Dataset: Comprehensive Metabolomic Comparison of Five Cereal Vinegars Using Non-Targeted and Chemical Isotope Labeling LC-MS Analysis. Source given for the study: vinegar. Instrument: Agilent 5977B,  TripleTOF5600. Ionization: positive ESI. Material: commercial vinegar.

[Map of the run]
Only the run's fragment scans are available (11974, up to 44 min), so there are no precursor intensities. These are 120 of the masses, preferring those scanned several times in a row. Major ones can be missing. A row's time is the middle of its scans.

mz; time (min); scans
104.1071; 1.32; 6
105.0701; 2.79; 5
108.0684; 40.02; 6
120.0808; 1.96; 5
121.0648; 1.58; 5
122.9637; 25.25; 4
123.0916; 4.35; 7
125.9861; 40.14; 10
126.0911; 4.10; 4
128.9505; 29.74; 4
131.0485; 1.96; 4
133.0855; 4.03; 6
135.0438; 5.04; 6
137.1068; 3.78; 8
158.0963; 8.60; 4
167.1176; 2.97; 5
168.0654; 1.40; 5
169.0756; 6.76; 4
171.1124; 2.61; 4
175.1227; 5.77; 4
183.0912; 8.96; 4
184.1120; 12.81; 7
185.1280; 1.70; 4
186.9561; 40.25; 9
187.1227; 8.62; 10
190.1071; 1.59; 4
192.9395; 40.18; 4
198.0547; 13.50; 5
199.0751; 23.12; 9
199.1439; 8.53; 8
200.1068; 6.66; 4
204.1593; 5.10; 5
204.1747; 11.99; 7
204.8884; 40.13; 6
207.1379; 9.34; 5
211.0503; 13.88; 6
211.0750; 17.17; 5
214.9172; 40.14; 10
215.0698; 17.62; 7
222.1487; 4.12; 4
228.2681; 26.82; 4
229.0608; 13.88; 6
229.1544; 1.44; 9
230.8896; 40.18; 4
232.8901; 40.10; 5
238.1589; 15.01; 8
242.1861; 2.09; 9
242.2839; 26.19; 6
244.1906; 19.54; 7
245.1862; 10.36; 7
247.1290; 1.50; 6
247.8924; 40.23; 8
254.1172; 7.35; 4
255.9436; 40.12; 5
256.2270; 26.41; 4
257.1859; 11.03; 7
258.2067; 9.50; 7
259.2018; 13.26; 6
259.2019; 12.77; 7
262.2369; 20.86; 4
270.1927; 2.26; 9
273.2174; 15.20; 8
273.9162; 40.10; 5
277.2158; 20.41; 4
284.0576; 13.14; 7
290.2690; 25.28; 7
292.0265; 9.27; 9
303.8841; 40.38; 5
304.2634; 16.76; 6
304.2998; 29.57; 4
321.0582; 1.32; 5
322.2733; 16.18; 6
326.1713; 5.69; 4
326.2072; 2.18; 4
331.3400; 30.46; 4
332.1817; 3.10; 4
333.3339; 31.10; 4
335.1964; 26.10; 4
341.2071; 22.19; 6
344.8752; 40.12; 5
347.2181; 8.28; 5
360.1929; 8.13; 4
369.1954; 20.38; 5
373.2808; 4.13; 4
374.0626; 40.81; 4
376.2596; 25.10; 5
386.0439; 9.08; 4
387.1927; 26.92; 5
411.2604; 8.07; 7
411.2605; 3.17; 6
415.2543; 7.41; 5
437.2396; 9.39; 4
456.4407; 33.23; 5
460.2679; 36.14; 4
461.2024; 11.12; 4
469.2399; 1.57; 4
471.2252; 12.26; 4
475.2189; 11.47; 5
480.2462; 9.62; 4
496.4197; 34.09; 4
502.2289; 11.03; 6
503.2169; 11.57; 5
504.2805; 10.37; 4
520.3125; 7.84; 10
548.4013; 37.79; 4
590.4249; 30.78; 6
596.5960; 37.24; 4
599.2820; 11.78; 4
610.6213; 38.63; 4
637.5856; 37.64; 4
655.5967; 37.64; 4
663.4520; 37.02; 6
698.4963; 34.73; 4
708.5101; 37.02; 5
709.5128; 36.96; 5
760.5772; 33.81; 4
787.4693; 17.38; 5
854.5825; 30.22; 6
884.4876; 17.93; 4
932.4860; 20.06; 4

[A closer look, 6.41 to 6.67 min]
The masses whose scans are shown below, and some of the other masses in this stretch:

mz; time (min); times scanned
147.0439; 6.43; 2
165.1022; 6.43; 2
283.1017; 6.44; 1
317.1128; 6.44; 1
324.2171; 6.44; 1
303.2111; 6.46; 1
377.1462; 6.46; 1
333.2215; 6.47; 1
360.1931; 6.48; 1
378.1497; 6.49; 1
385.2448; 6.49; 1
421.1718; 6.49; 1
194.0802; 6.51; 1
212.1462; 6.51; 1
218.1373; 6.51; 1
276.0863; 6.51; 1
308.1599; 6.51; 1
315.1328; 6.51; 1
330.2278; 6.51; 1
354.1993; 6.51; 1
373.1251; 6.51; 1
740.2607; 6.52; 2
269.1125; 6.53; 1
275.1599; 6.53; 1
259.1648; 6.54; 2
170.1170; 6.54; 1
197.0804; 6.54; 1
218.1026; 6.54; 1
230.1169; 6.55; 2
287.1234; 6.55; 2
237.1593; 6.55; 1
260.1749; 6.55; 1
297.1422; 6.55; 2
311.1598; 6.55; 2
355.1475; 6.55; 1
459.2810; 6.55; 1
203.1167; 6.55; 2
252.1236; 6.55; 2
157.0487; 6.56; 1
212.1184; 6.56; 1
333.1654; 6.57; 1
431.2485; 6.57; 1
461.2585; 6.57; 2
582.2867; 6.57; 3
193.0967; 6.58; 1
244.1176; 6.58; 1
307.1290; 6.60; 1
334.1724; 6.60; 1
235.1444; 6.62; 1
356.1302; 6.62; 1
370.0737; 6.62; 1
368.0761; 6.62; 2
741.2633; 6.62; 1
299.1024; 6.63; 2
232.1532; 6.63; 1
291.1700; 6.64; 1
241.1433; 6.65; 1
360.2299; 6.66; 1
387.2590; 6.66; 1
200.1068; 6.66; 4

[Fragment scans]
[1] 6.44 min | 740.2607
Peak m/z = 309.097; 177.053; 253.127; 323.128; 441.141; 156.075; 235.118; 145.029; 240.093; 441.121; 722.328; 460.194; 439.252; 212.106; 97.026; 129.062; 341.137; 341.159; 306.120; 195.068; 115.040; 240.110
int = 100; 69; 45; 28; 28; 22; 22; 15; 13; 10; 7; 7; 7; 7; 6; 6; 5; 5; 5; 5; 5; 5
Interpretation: Tentatively COc1cc(C=CC(=O)OCC2OC(OC3C(O)COC(OC4COC(O)C(O)C4O)C3O)C(OC3OCC(O)C(O)C3O)C2O)ccc1O or a related isomer (C30H42O20, [M+NH4]+).
Candidates for C30H42O20 [M+NH4]+, with the chance of each: COc1cc(C=CC(=O)OCC2OC(OC3C(O)COC(OC4COC(O)C(O)C4O)C3O)C(OC3OCC(O)C(O)C3O)C2O)ccc1O 15%; COc1cc(C=CC(=O)OCC2OC(OC3C(OC4OCC(O)C(O)C4O)COC(OC(CO)C(O)C(O)C=O)C3O)C(O)C2O)ccc1O 12%; COc1cc(C=CC(=O)OCC2OC(OC3C(O)COC(OC4COC(OC5COC(O)C(O)C5O)C(O)C4O)C3O)C(O)C2O)ccc1O 9%; COc1cc(C=CC(=O)OCC2OC(OC3C(OC4OCC(OC5OCC(O)C(O)C5O)C(O)C4O)COC(O)C3O)C(O)C2O)ccc1O 4%; COc1cc(C=CC(=O)OCC2OC(OC3C(OC4OCC(O)C(O)C4O)COC(OC4COC(O)C(O)C4O)C3O)C(O)C2O)ccc1O (in silico) 3%; other 57%
Annotated peaks: 115.040 = C5H7O3+; 145.029 = C9H5O2+; 212.106 = C14H14NO+; 235.118 = C10H19O6+; 240.093 = C19H12+•; 253.127 = C10H21O7+; 306.120 = C12H20NO8+; 309.097 = C15H17O7+; 323.128 = C20H19O4+; 341.137 = C20H21O5+; 341.159 = C17H25O7+; 439.252 = C20H39O10+; 441.141 = C20H25O11+

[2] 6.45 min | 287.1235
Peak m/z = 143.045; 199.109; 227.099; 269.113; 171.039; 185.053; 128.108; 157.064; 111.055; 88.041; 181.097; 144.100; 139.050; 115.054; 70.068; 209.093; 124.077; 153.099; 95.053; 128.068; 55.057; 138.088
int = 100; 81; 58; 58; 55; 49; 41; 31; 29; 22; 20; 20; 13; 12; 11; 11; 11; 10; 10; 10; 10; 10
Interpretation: Precursor loses H2O to 269.113. Low-mass fragments fit 171.039 C6H7N2O4+, 143.045 C5H7N2O3+, 128.108 C7H14NO+, 124.077 C7H10NO+, 115.054 C9H7+, 111.055 C5H7N2O+. No confident formula. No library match.

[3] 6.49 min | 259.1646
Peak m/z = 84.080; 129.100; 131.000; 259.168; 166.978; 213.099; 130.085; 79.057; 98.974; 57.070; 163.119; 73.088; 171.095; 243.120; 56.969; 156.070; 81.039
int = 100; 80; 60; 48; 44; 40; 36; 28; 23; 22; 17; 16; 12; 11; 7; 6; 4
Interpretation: Best ion formula, uncertain: C12H23N2O4+. The call may need more than this one scan.

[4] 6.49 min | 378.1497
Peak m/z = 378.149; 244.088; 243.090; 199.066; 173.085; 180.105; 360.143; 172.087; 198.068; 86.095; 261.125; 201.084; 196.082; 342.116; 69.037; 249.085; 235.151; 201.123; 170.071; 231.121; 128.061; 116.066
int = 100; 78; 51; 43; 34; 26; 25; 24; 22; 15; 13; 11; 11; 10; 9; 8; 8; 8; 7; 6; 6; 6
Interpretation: Likely Riboflavin, Cc1cc2nc3c(=O)[nH]c(=O)nc-3n(CC(O)C(O)C(O)CO)c2cc1C (C17H20N4O6, [M+H]+). The selected precursor is its M+1 isotope peak.

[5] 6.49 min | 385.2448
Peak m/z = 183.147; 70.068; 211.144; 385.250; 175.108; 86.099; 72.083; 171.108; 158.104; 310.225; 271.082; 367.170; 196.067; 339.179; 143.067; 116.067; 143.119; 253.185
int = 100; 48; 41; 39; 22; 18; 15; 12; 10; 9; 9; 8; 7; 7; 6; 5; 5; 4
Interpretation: Best ion formula, uncertain: C18H33N4O5+. The call may need more than this one scan.

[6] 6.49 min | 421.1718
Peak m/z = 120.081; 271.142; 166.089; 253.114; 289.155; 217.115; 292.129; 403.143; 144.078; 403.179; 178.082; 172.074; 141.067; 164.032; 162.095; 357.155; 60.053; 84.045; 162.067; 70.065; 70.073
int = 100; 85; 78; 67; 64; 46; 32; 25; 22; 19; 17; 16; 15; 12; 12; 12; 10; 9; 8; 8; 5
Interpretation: Precursor loses C5H7NO3 to 292.129. Low-mass fragments fit 120.081 C8H10N+, 84.045 C4H6NO+, 70.065 C4H8N+. Commonly read as 120.081 (phenylalanine immonium), though other structures fit. No confident formula. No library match.

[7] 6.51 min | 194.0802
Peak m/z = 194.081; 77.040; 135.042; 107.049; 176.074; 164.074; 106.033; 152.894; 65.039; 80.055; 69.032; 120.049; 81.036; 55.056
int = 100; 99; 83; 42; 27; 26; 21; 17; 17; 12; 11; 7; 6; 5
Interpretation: Best ion formula, uncertain: C10H12NO3+. The call may need more than this one scan.

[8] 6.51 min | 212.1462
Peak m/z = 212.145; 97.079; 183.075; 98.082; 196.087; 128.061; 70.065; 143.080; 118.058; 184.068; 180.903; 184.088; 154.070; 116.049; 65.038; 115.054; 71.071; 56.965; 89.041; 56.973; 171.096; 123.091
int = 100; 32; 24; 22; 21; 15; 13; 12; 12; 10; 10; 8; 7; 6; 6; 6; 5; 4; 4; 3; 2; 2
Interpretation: Low-mass fragments fit 70.065 C4H8N+, 65.038 C5H5+. Commonly read as 70.065 (proline immonium), though other structures fit. No confident formula. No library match.

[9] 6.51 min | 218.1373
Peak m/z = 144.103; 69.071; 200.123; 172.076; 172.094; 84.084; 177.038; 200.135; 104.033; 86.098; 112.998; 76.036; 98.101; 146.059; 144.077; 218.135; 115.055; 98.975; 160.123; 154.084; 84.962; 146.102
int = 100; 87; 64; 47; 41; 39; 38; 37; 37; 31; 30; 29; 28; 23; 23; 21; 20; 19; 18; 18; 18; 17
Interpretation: Best ion formula, uncertain: C10H20NO4+. Some main peaks are unassigned, so the spectrum may be mixed.

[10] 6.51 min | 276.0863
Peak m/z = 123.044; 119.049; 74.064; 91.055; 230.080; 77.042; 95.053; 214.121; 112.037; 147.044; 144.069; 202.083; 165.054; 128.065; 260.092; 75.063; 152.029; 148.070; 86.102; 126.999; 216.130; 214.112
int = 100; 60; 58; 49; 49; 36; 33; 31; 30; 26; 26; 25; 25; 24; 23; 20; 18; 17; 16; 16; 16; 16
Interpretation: Ion C14H14NO5+, likely [M+H]+ of C14H13NO5; structure open.

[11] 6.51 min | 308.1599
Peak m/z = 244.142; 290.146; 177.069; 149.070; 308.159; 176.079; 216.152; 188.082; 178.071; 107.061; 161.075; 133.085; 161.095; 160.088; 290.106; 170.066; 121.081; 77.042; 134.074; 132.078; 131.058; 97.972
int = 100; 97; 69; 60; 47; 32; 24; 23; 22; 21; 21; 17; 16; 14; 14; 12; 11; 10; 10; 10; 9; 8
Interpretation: No confident formula. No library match.

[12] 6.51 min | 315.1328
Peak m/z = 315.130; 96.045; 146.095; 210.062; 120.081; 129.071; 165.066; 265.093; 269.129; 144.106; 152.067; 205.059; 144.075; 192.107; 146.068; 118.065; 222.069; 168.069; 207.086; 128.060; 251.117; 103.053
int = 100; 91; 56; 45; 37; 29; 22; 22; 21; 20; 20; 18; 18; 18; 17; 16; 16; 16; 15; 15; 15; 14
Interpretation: Precursor loses CH2O2 to 269.129, CH2O2 + H2O to 251.117. Low-mass fragments fit 129.071 C10H9+, 120.081 C8H10N+, 118.065 C8H8N+, 96.045 C5H6NO+. Commonly read as 120.081 (phenylalanine immonium), though other structures fit. No confident formula. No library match.

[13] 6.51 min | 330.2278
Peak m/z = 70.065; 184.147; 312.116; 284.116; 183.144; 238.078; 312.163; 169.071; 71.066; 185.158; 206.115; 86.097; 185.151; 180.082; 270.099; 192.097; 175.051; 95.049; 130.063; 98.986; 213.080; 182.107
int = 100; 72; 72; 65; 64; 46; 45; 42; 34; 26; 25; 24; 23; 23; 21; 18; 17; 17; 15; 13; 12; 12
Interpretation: Low-mass fragments fit 86.097 C5H12N+, 70.065 C4H8N+. Commonly read as 86.097 (leucine or isoleucine immonium), 70.065 (proline immonium), though other structures fit. No confident formula. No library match.

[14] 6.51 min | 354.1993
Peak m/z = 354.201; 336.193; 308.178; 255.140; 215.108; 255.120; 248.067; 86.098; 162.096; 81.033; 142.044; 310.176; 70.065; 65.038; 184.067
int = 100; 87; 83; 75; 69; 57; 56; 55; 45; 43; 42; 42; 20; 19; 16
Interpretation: Low-mass fragments fit 86.098 C5H12N+, 70.065 C4H8N+, 65.038 C5H5+. Commonly read as 86.098 (leucine or isoleucine immonium), 70.065 (proline immonium), though other structures fit. No confident formula. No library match.

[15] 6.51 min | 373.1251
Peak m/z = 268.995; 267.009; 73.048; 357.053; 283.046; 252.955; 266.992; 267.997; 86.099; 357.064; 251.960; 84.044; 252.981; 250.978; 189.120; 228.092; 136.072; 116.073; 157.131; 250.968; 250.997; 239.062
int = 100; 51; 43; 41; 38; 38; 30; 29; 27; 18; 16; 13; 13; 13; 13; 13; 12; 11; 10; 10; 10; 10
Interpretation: No confident formula. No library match.

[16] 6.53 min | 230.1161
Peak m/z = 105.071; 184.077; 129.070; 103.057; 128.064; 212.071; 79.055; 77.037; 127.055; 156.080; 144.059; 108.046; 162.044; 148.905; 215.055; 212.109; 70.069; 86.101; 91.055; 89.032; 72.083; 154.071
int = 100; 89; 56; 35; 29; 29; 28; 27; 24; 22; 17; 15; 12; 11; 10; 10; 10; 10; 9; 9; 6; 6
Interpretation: Formula candidates: C14H16NO2+ 0.77. Top candidate: [M+H]+ of C14H15NO2. If C14H16NO2+: peaks explained: 184.077 C12H10NO+, 156.080 C11H10N+, 129.070 C10H9+, 127.055 C10H7+, 105.071 C8H9+, 91.055 C7H7+, 79.055 C6H7+. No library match.

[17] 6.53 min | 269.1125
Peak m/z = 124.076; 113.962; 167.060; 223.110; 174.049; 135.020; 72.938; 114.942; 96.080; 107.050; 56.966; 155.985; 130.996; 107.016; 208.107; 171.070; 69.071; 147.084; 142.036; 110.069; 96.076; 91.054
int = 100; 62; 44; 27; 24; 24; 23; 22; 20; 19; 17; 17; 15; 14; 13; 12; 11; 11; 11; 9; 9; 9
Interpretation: Best ion formula, uncertain: C12H17N2O5+.

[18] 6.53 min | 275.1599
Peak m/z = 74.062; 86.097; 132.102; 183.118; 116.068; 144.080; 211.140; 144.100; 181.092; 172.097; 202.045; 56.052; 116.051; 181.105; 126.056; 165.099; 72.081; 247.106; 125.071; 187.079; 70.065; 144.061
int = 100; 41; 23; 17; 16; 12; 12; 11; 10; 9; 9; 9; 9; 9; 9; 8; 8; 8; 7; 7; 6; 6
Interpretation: Ion C12H23N2O5+, likely [M+H]+ of C12H22N2O5; structure open. Some main peaks are unassigned, so the spectrum may be mixed.

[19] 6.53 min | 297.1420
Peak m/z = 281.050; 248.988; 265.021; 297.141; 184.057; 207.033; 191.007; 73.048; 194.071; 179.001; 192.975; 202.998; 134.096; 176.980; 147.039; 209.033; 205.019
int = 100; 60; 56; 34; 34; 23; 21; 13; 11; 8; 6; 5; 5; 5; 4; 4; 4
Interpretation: The ion is C12H22N2NaO5+. Another ion of the same compound would help confirm this. Some main peaks are unassigned, so the spectrum may be mixed.

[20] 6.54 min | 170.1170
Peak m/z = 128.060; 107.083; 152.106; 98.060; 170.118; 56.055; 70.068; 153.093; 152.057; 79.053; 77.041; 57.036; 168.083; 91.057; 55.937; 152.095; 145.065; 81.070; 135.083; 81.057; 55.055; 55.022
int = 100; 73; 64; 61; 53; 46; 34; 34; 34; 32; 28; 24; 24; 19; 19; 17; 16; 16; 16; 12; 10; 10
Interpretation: Ion C9H16NO2+, likely [M+H]+ of C9H15NO2; structure open.

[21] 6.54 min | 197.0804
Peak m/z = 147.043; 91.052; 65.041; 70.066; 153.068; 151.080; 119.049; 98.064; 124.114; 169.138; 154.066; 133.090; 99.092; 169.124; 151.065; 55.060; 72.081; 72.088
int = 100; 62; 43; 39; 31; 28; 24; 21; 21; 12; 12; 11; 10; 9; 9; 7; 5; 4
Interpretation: No confident formula. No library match.

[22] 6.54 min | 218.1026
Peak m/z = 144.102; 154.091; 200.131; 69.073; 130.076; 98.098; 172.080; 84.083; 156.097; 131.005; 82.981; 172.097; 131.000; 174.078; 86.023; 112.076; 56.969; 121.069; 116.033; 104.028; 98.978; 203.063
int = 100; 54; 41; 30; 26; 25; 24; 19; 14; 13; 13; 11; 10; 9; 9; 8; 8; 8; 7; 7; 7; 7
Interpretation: Ion C9H16NO5+, likely [M+H]+ of C9H15NO5; structure open. Some main peaks are unassigned, so the spectrum may be mixed.

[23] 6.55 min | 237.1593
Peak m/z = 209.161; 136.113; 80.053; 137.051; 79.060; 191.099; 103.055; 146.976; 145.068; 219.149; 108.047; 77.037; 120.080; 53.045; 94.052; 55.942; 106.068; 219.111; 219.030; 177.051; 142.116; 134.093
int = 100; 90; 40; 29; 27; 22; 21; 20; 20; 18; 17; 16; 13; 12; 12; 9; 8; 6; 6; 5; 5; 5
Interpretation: Ion C13H21N2O2+, likely [M+H]+ of C13H20N2O2; structure open.

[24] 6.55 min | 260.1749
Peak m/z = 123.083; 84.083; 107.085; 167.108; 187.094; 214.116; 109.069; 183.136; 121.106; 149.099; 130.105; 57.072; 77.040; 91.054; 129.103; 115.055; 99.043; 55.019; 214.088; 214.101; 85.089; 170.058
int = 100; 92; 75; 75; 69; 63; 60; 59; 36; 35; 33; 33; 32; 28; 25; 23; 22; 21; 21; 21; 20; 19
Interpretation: Low-mass fragments fit 129.103 C6H13N2O+, 115.055 C9H7+, 107.085 C8H11+, 91.054 C7H7+, 55.019 C3H3O+. Commonly read as 91.054 (benzyl or tropylium), though other structures fit. No confident formula. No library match.

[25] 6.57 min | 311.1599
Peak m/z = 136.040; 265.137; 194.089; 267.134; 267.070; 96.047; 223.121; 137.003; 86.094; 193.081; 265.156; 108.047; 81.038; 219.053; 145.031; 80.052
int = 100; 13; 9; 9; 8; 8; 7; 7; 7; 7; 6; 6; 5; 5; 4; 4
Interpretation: Best ion formula, uncertain: C15H23N2O5+.
Annotated peaks: 136.040 = C7H6NO2+ loss of C8H17NO3; 193.081 = C6H13N2O5+ loss of C9H10; 265.156 = C14H21N2O3+ loss of CH2O2; 267.134 = C13H19N2O4+ loss of C2H4O

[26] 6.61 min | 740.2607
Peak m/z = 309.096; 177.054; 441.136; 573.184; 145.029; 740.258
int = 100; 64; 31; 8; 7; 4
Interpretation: The ion is C30H46NO20+. Class: Cinnamic acids and derivatives.
Annotated peaks: 145.029 = C9H5O2+; 177.054 = C10H9O3+; 309.096 = C15H17O7+; 740.258 = C30H46NO20+ precursor

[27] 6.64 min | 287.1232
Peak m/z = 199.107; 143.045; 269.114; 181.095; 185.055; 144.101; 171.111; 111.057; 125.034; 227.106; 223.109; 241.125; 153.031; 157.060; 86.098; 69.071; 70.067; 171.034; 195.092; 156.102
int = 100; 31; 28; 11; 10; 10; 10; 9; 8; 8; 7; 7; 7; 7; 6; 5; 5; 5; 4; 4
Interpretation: Precursor loses H2O to 269.114. Formula candidates: C12H19N2O6+ 0.92. Top candidate: [M+H]+ of C12H18N2O6. If C12H19N2O6+: fragment formulas: 269.114 C12H17N2O5+, 223.109 C11H15N2O3+, 199.107 C9H15N2O3+, 157.060 C6H9N2O3+, 156.102 C8H14NO2+, 153.031 C6H5N2O3+, 143.045 C5H7N2O3+, 125.034 C5H5N2O2+, 69.071 C5H9+. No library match.

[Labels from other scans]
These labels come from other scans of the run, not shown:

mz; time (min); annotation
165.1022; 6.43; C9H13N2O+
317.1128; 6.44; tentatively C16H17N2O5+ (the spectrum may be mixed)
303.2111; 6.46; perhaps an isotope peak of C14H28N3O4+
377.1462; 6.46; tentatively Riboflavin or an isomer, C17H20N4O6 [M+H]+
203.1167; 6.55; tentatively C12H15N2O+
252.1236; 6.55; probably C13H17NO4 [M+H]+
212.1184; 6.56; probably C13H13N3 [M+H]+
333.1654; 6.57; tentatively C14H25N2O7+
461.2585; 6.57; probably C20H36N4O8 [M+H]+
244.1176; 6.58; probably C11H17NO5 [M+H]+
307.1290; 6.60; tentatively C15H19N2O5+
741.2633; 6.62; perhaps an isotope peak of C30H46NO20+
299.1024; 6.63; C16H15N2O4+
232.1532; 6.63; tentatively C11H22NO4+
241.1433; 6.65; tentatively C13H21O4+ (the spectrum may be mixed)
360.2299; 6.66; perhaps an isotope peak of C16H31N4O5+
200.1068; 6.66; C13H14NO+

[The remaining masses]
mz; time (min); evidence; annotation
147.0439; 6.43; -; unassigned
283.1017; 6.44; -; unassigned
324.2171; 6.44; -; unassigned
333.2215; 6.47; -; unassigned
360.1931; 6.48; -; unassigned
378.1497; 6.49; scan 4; perhaps an isotope peak of C17H21N4O6+
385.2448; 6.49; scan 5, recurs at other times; tentatively C18H33N4O5+ (perhaps background, or a peak's tail)
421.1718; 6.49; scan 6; unassigned
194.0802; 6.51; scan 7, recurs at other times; tentatively C10H12NO3+ (perhaps background, or a peak's tail)
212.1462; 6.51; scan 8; unassigned
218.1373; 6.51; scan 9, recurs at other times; tentatively C10H20NO4+ (the spectrum may be mixed) (perhaps background, or a peak's tail)
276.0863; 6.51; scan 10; probably C14H13NO5 [M+H]+
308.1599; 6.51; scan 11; unassigned
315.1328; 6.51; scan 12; unassigned
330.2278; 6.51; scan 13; unassigned
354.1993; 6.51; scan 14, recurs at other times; unassigned (perhaps background, or a peak's tail)
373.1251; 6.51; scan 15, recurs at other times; unassigned (perhaps background, or a peak's tail)
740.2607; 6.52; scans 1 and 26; tentatively COc1cc(C=CC(=O)OCC2OC(OC3C(O)COC(OC4COC(O)C(O)C4O)C3O)C(OC3OCC(O)C(O)C3O)C2O)ccc1O or an isomer, C30H42O20 [M+NH4]+
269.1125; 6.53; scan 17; tentatively C12H17N2O5+
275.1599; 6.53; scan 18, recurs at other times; probably C12H22N2O5 [M+H]+ (the spectrum may be mixed) (perhaps background, or a peak's tail)
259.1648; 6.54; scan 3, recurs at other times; tentatively C12H23N2O4+ (perhaps background, or a peak's tail)
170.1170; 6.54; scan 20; probably C9H15NO2 [M+H]+
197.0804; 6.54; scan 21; unassigned
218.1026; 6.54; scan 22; probably C9H15NO5 [M+H]+ (the spectrum may be mixed)
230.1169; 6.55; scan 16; unassigned
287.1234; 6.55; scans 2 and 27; unassigned
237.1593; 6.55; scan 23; probably C13H20N2O2 [M+H]+
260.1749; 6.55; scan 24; unassigned
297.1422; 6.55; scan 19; probably C12H22N2NaO5+ (the spectrum may be mixed)
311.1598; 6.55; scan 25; tentatively C15H23N2O5+
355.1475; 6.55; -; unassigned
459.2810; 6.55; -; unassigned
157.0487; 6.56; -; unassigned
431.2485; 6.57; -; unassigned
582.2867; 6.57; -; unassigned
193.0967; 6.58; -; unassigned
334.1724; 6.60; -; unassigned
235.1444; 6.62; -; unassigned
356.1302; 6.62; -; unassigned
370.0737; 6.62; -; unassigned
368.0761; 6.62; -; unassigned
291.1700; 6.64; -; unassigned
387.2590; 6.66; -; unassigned